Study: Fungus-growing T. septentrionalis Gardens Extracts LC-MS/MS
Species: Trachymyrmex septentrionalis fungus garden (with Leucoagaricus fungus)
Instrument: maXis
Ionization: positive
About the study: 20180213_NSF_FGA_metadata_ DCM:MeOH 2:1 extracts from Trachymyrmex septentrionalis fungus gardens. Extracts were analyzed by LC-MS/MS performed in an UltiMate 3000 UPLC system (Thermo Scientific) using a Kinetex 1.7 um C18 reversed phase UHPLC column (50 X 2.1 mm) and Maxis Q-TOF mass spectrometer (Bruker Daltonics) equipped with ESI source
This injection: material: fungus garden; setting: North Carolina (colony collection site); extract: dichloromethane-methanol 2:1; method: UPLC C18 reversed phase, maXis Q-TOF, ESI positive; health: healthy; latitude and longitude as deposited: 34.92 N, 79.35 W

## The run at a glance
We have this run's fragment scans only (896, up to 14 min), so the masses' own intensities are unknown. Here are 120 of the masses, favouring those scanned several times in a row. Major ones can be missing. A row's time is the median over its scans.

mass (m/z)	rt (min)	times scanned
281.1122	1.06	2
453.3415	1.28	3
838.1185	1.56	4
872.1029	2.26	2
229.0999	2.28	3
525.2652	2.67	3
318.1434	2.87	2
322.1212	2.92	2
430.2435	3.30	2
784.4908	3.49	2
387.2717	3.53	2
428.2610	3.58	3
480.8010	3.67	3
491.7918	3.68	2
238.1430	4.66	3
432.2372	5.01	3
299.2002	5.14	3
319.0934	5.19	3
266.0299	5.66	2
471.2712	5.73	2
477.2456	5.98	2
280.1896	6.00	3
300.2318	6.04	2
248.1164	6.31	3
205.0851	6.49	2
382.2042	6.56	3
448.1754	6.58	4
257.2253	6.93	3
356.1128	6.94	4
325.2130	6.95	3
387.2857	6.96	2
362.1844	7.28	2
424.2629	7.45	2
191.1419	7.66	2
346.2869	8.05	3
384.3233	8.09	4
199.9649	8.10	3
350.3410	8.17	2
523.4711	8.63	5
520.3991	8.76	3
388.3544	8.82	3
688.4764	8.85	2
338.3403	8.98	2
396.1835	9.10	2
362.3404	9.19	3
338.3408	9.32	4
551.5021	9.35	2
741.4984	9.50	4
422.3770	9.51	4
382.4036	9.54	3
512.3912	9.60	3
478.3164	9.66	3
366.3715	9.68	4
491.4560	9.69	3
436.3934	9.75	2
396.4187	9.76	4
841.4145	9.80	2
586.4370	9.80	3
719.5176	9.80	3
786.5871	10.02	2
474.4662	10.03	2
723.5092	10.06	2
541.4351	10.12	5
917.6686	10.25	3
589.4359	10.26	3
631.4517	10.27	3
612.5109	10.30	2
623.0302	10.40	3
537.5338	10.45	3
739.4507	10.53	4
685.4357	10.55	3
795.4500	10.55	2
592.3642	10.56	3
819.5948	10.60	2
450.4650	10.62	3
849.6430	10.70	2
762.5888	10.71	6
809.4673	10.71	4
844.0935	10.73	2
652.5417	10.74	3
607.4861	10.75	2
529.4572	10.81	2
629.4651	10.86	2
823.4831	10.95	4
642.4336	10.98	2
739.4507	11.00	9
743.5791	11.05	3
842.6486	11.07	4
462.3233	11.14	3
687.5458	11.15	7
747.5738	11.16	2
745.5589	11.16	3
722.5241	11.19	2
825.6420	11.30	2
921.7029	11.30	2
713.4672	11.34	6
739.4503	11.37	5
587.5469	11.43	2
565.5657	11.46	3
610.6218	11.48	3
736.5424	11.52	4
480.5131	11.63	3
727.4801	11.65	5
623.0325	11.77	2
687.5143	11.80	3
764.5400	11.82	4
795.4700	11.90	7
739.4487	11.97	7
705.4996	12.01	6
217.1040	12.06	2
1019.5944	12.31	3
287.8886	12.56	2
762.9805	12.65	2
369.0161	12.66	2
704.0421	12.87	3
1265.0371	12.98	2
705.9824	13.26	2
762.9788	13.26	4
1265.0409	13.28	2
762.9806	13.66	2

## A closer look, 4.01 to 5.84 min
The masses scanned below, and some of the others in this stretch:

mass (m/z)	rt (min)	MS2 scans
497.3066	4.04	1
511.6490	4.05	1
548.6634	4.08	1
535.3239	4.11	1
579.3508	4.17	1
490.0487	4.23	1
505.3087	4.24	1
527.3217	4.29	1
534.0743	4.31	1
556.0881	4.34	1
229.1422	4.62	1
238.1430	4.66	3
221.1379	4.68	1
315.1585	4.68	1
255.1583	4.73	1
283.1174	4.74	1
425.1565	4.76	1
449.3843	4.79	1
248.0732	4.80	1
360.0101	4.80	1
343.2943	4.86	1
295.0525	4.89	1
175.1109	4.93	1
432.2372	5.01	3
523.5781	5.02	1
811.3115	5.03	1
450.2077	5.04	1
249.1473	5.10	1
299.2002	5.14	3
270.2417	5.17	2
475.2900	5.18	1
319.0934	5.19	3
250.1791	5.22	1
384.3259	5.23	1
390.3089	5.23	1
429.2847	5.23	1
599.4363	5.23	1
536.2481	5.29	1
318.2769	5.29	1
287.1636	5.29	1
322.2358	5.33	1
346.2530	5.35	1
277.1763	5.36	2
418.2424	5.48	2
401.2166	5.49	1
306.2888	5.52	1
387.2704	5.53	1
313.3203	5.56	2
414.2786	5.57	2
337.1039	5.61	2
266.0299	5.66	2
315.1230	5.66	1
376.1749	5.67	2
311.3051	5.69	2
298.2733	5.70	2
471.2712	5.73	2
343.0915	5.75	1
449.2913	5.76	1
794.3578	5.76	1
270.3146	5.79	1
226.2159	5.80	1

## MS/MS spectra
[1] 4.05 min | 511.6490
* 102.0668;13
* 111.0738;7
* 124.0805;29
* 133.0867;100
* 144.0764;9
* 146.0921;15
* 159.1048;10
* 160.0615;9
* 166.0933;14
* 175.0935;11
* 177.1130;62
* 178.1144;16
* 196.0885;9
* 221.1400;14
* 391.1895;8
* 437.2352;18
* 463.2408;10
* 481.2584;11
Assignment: Low-mass fragments fit 133.0867 C6H13O3+. Often a marker: 133.0867 (polyethylene glycol unit); isomers are possible.

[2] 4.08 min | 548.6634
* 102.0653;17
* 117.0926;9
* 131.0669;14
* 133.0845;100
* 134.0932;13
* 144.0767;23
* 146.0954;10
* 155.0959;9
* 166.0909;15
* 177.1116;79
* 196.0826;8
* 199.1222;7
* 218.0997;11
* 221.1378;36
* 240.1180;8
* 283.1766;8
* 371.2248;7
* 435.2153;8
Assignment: Low-mass fragments fit 102.0653 C3H8N3O+.

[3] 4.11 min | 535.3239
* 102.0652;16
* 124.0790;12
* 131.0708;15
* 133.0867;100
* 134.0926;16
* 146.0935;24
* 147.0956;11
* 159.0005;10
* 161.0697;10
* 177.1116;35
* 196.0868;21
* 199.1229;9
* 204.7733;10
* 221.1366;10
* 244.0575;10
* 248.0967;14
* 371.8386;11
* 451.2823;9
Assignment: Low-mass fragments fit 133.0867 C6H13O3+, 102.0652 C3H8N3O+. Often a marker: 133.0867 (polyethylene glycol unit); isomers are possible.

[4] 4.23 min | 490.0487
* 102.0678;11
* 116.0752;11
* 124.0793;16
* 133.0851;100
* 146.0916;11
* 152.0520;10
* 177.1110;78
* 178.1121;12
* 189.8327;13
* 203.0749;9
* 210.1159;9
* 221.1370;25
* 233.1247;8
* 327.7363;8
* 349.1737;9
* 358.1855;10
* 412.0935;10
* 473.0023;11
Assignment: Low-mass fragments fit 146.0916 C5H12N3O2+. Tentative formulas, best first: C13H19N5NaO10P2+, score 0.13.

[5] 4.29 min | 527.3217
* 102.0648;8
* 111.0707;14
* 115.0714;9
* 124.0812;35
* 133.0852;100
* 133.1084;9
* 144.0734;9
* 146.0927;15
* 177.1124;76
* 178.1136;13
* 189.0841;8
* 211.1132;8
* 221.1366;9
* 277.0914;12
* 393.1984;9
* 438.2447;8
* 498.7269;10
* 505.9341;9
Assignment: Ion formula probably C28H47O9+.
Peaks:
  277.0914: C11H17O8+
  211.1132: C15H15O+
  177.1124: C8H17O4+
  133.0852: C6H13O3+

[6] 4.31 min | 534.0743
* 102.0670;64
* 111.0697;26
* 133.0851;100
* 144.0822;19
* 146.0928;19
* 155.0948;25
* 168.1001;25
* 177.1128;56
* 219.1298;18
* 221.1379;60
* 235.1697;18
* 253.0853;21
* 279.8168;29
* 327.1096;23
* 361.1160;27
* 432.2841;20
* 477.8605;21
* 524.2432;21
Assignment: Low-mass fragments fit 144.0822 C10H10N+.

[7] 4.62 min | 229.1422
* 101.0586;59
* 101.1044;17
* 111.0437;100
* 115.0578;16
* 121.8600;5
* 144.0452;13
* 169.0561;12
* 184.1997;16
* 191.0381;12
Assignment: Ion formula C12H21O4+; adduct and structure open. A better scan would help confirm this.
Peaks:
  111.0437: C6H7O2+ (loss of C6H14O2)
  101.0586: C5H9O2+ (loss of C7H12O2)
Possible structures for C12H20O4 [M+H]+ (probability):
  0.32 1,8-dioxacyclotetradecane-2,7-dione, O=C1CCCCC(=O)OCCCCCCO1
  0.05 C=CCCCCOC(=O)CCCCC(=O)O (in silico)
  0.03 6-cyclohexyloxy-6-oxohexanoic acid, O=C(O)CCCCC(=O)OC1CCCCC1
  0.60 not listed

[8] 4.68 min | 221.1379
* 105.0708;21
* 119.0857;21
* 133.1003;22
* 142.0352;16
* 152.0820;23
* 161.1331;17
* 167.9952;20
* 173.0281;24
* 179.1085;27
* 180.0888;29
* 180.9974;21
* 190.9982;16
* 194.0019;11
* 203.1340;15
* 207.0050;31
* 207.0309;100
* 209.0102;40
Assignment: Low-mass fragments fit 161.1331 C12H17+, 119.0857 C9H11+, 105.0708 C8H9+.

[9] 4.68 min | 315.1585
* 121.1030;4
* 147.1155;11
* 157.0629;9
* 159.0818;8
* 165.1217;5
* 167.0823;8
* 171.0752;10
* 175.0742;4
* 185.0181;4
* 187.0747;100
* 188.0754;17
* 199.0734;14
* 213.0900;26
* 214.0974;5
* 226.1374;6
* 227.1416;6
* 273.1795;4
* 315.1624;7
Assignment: [M+H]+ of C19H22O4; best candidate, uncertain: CC(=O)c1ccc2c(c1)C(=O)CC1C(C)(C(=O)O)CCCC21C. Class: Prenol lipids.
Peaks:
  315.1624: precursor
  227.1416: C16H19O+ (loss of C3H4O3)
  213.0900: C14H13O2+ (loss of C5H10O2)
  187.0747: C12H11O2+ (loss of C7H12O2)
  175.0742: C11H11O2+ (loss of C8H12O2)
  159.0818: C11H11O+ (loss of C8H12O3)
Possible structures for C19H22O4 [M+H]+ (probability):
  0.56 CC(=O)c1ccc2c(c1)C(=O)CC1C(C)(C(=O)O)CCCC21C
  0.44 not listed

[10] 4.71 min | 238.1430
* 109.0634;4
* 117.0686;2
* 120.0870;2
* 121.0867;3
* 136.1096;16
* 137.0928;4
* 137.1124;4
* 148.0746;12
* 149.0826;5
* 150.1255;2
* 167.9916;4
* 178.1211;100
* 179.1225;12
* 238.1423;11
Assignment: Ion formula C13H20NO3+; adduct and structure open. A better scan would help confirm this.

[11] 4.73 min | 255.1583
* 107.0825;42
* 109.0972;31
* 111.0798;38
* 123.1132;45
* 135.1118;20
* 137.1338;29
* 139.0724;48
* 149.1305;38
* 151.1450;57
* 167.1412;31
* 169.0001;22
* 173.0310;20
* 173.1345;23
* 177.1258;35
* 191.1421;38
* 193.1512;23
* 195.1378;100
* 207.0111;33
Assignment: Ion formula probably C14H23O4+. Some main peaks are unassigned, so the spectrum may be mixed.

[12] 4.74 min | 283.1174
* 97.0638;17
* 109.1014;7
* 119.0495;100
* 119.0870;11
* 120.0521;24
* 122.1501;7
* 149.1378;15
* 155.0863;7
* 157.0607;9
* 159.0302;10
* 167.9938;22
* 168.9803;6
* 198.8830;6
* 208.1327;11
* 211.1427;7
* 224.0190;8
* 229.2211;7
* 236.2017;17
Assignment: Ion formula probably C14H19O6+.
Peaks:
  159.0302: C6H7O5+ (loss of C8H12O)
  155.0863: C12H11+
  119.0495: C8H7O+ (loss of C6H12O5)
  109.1014: C8H13+ (loss of C6H6O6)
  97.0638: C6H9O+ (loss of C8H10O5)

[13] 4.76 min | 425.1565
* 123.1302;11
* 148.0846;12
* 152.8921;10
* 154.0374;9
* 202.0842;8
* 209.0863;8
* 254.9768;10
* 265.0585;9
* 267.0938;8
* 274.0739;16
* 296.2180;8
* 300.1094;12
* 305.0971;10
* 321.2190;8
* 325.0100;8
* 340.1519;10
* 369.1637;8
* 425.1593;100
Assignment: No confident match or formula.

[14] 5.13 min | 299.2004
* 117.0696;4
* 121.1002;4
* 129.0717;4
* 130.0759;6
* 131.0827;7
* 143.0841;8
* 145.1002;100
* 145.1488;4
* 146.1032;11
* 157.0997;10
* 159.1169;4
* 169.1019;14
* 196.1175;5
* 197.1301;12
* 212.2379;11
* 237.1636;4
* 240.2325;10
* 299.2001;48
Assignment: Ion formula C20H27O2+; adduct and structure open.
Peaks:
  299.2001: precursor
  237.1636: C18H21+ (loss of C2H6O2)
  169.1019: C13H13+ (loss of C7H14O2)
  159.1169: C12H15+ (loss of C8H12O2)
  145.1002: C11H13+ (loss of C9H14O2)
  121.1002: C9H13+ (loss of C11H14O2)
  117.0696: C9H9+ (loss of C11H18O2)

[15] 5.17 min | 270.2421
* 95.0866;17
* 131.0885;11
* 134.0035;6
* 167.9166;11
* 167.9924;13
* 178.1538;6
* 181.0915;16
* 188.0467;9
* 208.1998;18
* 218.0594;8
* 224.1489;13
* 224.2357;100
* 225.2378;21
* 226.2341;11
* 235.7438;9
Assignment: Ion formula C16H32NO2+; adduct and structure open.
Peaks:
  224.2357: C15H30N+ (loss of CH2O2)
  95.0866: C7H11+ (loss of C9H21NO2)

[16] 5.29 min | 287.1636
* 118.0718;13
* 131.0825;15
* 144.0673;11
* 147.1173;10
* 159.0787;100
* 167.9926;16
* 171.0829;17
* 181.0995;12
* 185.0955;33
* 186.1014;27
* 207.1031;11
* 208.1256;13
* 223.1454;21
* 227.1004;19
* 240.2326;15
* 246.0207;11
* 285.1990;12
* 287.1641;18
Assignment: Ion formula probably C18H23O3+. Some main peaks are unassigned, so the spectrum may be mixed.

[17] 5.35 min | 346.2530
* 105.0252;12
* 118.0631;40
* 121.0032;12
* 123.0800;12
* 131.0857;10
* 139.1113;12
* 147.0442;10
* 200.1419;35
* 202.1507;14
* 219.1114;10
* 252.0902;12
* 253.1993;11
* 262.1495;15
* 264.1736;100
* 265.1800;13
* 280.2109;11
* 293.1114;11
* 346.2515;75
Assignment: Ion formula probably C25H32N+.

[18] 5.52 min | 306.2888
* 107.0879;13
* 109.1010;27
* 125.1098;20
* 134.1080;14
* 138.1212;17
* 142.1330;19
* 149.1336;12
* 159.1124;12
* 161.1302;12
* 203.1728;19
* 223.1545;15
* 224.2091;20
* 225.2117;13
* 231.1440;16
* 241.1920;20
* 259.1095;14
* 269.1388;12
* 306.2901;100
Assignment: Ion formula probably C19H36N3+. A better scan would help confirm this. Some main peaks are unassigned, so the spectrum may be mixed.

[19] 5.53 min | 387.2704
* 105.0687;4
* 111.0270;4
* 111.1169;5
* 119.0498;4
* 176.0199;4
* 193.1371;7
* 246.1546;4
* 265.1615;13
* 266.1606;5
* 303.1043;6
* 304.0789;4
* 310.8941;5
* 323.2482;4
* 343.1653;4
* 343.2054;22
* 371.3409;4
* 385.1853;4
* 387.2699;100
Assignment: Low-mass fragments fit 111.1169 C8H15+.

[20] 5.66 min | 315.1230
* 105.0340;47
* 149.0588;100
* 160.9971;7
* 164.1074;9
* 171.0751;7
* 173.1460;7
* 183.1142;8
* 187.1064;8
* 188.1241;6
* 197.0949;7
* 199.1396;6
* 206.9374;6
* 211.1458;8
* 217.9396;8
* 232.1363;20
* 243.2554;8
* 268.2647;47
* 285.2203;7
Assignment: [M+H]+ of C18H18O5; probably Diethylene glycol dibenzoate, O=C(OCCOCCOC(=O)c1ccccc1)c1ccccc1 or a near isomer.
Peaks:
  197.0949: C14H13O+ (loss of C4H6O4)
  149.0588: C9H9O2+ (loss of C9H10O3)
  105.0340: C7H5O+
Possible structures for C18H18O5 [M+H]+ (probability):
  0.43 Diethylene glycol dibenzoate, O=C(OCCOCCOC(=O)c1ccccc1)c1ccccc1
  0.57 not listed

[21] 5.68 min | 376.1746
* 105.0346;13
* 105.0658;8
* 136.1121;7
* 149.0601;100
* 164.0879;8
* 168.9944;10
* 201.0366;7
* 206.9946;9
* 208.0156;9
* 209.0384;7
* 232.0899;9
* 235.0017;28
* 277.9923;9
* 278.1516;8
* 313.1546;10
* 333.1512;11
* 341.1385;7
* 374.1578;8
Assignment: Ion formula probably C20H26NO6+.
Peaks:
  341.1385: C20H21O5+ (loss of H2O + NH3)
  313.1546: C15H23NO6+•
  149.0601: C9H9O2+
  105.0346: C7H5O+
Possible structures for C20H22O6 [M+NH4]+ (probability):
  0.36 Triethylene glycol dibenzoate, O=C(OCCOCCOCCOC(=O)c1ccccc1)c1ccccc1
  0.64 not listed

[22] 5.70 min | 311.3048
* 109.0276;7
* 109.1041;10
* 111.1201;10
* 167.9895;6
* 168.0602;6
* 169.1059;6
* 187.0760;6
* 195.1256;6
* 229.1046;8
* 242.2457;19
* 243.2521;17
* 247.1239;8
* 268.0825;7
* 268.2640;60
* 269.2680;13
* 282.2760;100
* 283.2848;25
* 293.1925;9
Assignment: Ion formula probably C19H39N2O+. Some main peaks are unassigned, so the spectrum may be mixed.

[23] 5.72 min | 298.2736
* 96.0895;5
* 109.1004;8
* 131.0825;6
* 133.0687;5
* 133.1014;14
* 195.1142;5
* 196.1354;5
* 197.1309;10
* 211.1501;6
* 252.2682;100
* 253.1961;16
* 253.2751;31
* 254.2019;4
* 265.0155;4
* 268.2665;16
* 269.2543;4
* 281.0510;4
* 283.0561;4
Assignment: Ion formula C18H36NO2+; adduct and structure open.
Peaks:
  252.2682: C17H34N+ (loss of CH2O2)
  133.1014: C10H13+
  109.1004: C8H13+ (loss of C10H23NO2)

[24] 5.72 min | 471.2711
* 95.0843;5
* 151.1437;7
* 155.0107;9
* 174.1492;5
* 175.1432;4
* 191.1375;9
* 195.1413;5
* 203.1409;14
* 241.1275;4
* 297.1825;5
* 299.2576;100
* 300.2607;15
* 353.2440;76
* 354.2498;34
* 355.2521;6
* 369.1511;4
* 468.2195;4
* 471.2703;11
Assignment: Ion formula probably C27H36N4NaO2+. Another ion of the same compound would help confirm this.

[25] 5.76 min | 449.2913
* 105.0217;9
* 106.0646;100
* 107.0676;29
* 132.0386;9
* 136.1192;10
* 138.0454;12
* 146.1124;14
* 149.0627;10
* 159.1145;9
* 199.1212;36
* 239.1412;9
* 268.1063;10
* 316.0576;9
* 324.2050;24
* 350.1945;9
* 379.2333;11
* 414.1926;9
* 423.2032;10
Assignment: Likely O=C(Nc1ccc(Cc2ccc(NC(=O)NC3CCCCC3)cc2)cc1)NC1CCCCC1 (C27H36N4O2, [M+H]+).
Peaks:
  324.2050: C20H26N3O+ (loss of C7H11NO)
  268.1063: C15H14N3O2+ (loss of C12H23N)
  138.0454: C11H6+•
  106.0646: C7H8N+
Possible structures for C27H36N4O2 [M+H]+ (probability):
  0.73 O=C(Nc1ccc(Cc2ccc(NC(=O)NC3CCCCC3)cc2)cc1)NC1CCCCC1
  0.27 not listed

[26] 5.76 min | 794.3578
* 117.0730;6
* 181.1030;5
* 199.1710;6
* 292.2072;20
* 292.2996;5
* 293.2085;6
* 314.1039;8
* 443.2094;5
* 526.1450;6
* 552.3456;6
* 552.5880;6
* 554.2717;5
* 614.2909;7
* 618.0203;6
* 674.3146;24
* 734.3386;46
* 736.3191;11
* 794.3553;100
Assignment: Neutral losses: C2H4O2 to 734.3386.

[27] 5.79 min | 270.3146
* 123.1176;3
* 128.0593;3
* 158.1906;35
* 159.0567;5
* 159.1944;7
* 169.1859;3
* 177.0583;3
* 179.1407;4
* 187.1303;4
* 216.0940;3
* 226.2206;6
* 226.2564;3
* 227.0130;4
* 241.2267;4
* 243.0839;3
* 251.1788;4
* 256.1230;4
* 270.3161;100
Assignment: Ion formula probably C18H40N+.

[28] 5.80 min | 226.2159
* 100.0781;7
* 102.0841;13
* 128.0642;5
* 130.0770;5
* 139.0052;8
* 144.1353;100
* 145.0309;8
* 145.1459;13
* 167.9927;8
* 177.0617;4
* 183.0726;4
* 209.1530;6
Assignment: Ion formula probably C14H28NO+. A better scan would help confirm this. Some main peaks are unassigned, so the spectrum may be mixed.

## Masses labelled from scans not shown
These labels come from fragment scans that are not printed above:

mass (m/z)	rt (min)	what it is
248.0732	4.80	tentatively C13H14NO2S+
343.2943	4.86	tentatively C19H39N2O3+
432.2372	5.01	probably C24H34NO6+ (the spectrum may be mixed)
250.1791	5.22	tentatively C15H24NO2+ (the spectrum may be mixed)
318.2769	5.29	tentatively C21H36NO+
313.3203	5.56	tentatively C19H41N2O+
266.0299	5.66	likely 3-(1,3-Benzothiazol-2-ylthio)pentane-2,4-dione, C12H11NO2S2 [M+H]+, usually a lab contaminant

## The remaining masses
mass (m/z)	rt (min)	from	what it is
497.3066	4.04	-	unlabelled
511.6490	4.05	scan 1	unlabelled
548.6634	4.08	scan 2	unlabelled
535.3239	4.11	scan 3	unlabelled
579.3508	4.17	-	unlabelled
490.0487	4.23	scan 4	unlabelled
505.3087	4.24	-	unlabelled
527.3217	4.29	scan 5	tentatively C28H47O9+
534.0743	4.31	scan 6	unlabelled
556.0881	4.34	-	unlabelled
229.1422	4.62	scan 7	probably C12H21O4+
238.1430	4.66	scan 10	probably C13H20NO3+
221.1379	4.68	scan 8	unlabelled
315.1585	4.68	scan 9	tentatively CC(=O)c1ccc2c(c1)C(=O)CC1C(C)(C(=O)O)CCCC21C, C19H22O4 [M+H]+
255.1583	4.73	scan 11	tentatively C14H23O4+ (the spectrum may be mixed)
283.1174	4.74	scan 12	tentatively C14H19O6+
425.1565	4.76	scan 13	unlabelled
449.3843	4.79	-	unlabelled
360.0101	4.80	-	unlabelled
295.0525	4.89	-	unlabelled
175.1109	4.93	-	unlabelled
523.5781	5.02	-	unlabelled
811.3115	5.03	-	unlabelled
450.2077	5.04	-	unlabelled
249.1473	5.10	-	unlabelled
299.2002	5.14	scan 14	C20H27O2+
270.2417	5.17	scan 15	C16H32NO2+
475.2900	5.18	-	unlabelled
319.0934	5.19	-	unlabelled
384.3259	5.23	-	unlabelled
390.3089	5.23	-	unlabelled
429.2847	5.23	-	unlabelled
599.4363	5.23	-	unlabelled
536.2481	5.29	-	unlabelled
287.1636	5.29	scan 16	tentatively C18H23O3+ (the spectrum may be mixed)
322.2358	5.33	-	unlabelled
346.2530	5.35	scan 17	tentatively C25H32N+
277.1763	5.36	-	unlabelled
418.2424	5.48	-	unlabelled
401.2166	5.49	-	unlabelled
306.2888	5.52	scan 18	tentatively C19H36N3+ (the spectrum may be mixed)
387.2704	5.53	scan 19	unlabelled
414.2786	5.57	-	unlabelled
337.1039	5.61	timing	probably [M+Na]+ of the molecule that gives 315.1230 (likely Diethylene glycol dibenzoate or an isomer), usually a lab contaminant
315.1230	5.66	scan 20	likely Diethylene glycol dibenzoate or an isomer, C18H18O5 [M+H]+, usually a lab contaminant
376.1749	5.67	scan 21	tentatively C20H26NO6+
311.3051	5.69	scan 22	tentatively C19H39N2O+ (the spectrum may be mixed)
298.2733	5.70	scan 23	C18H36NO2+
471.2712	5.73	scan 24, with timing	probably [M+Na]+ of the molecule that gives 449.2913 (C27H36N4O2), usually a lab contaminant
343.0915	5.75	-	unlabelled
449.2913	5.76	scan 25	likely O=C(Nc1ccc(Cc2ccc(NC(=O)NC3CCCCC3)cc2)cc1)NC1CCCCC1, C27H36N4O2 [M+H]+, usually a lab contaminant
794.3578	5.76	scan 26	unlabelled
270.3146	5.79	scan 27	tentatively C18H40N+
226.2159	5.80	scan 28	tentatively C14H28NO+ (the spectrum may be mixed)

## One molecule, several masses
- At 5.66 min, 2 masses probably come from one molecule, likely Diethylene glycol dibenzoate or an isomer (C18H18O5), usually a lab contaminant: 315.1230 [M+H]+ and 337.1039 [M+Na]+.
- At 5.76 min, 2 masses probably come from one molecule, likely O=C(Nc1ccc(Cc2ccc(NC(=O)NC3CCCCC3)cc2)cc1)NC1CCCCC1 (C27H36N4O2), usually a lab contaminant: 449.2913 [M+H]+ and 471.2712 [M+Na]+.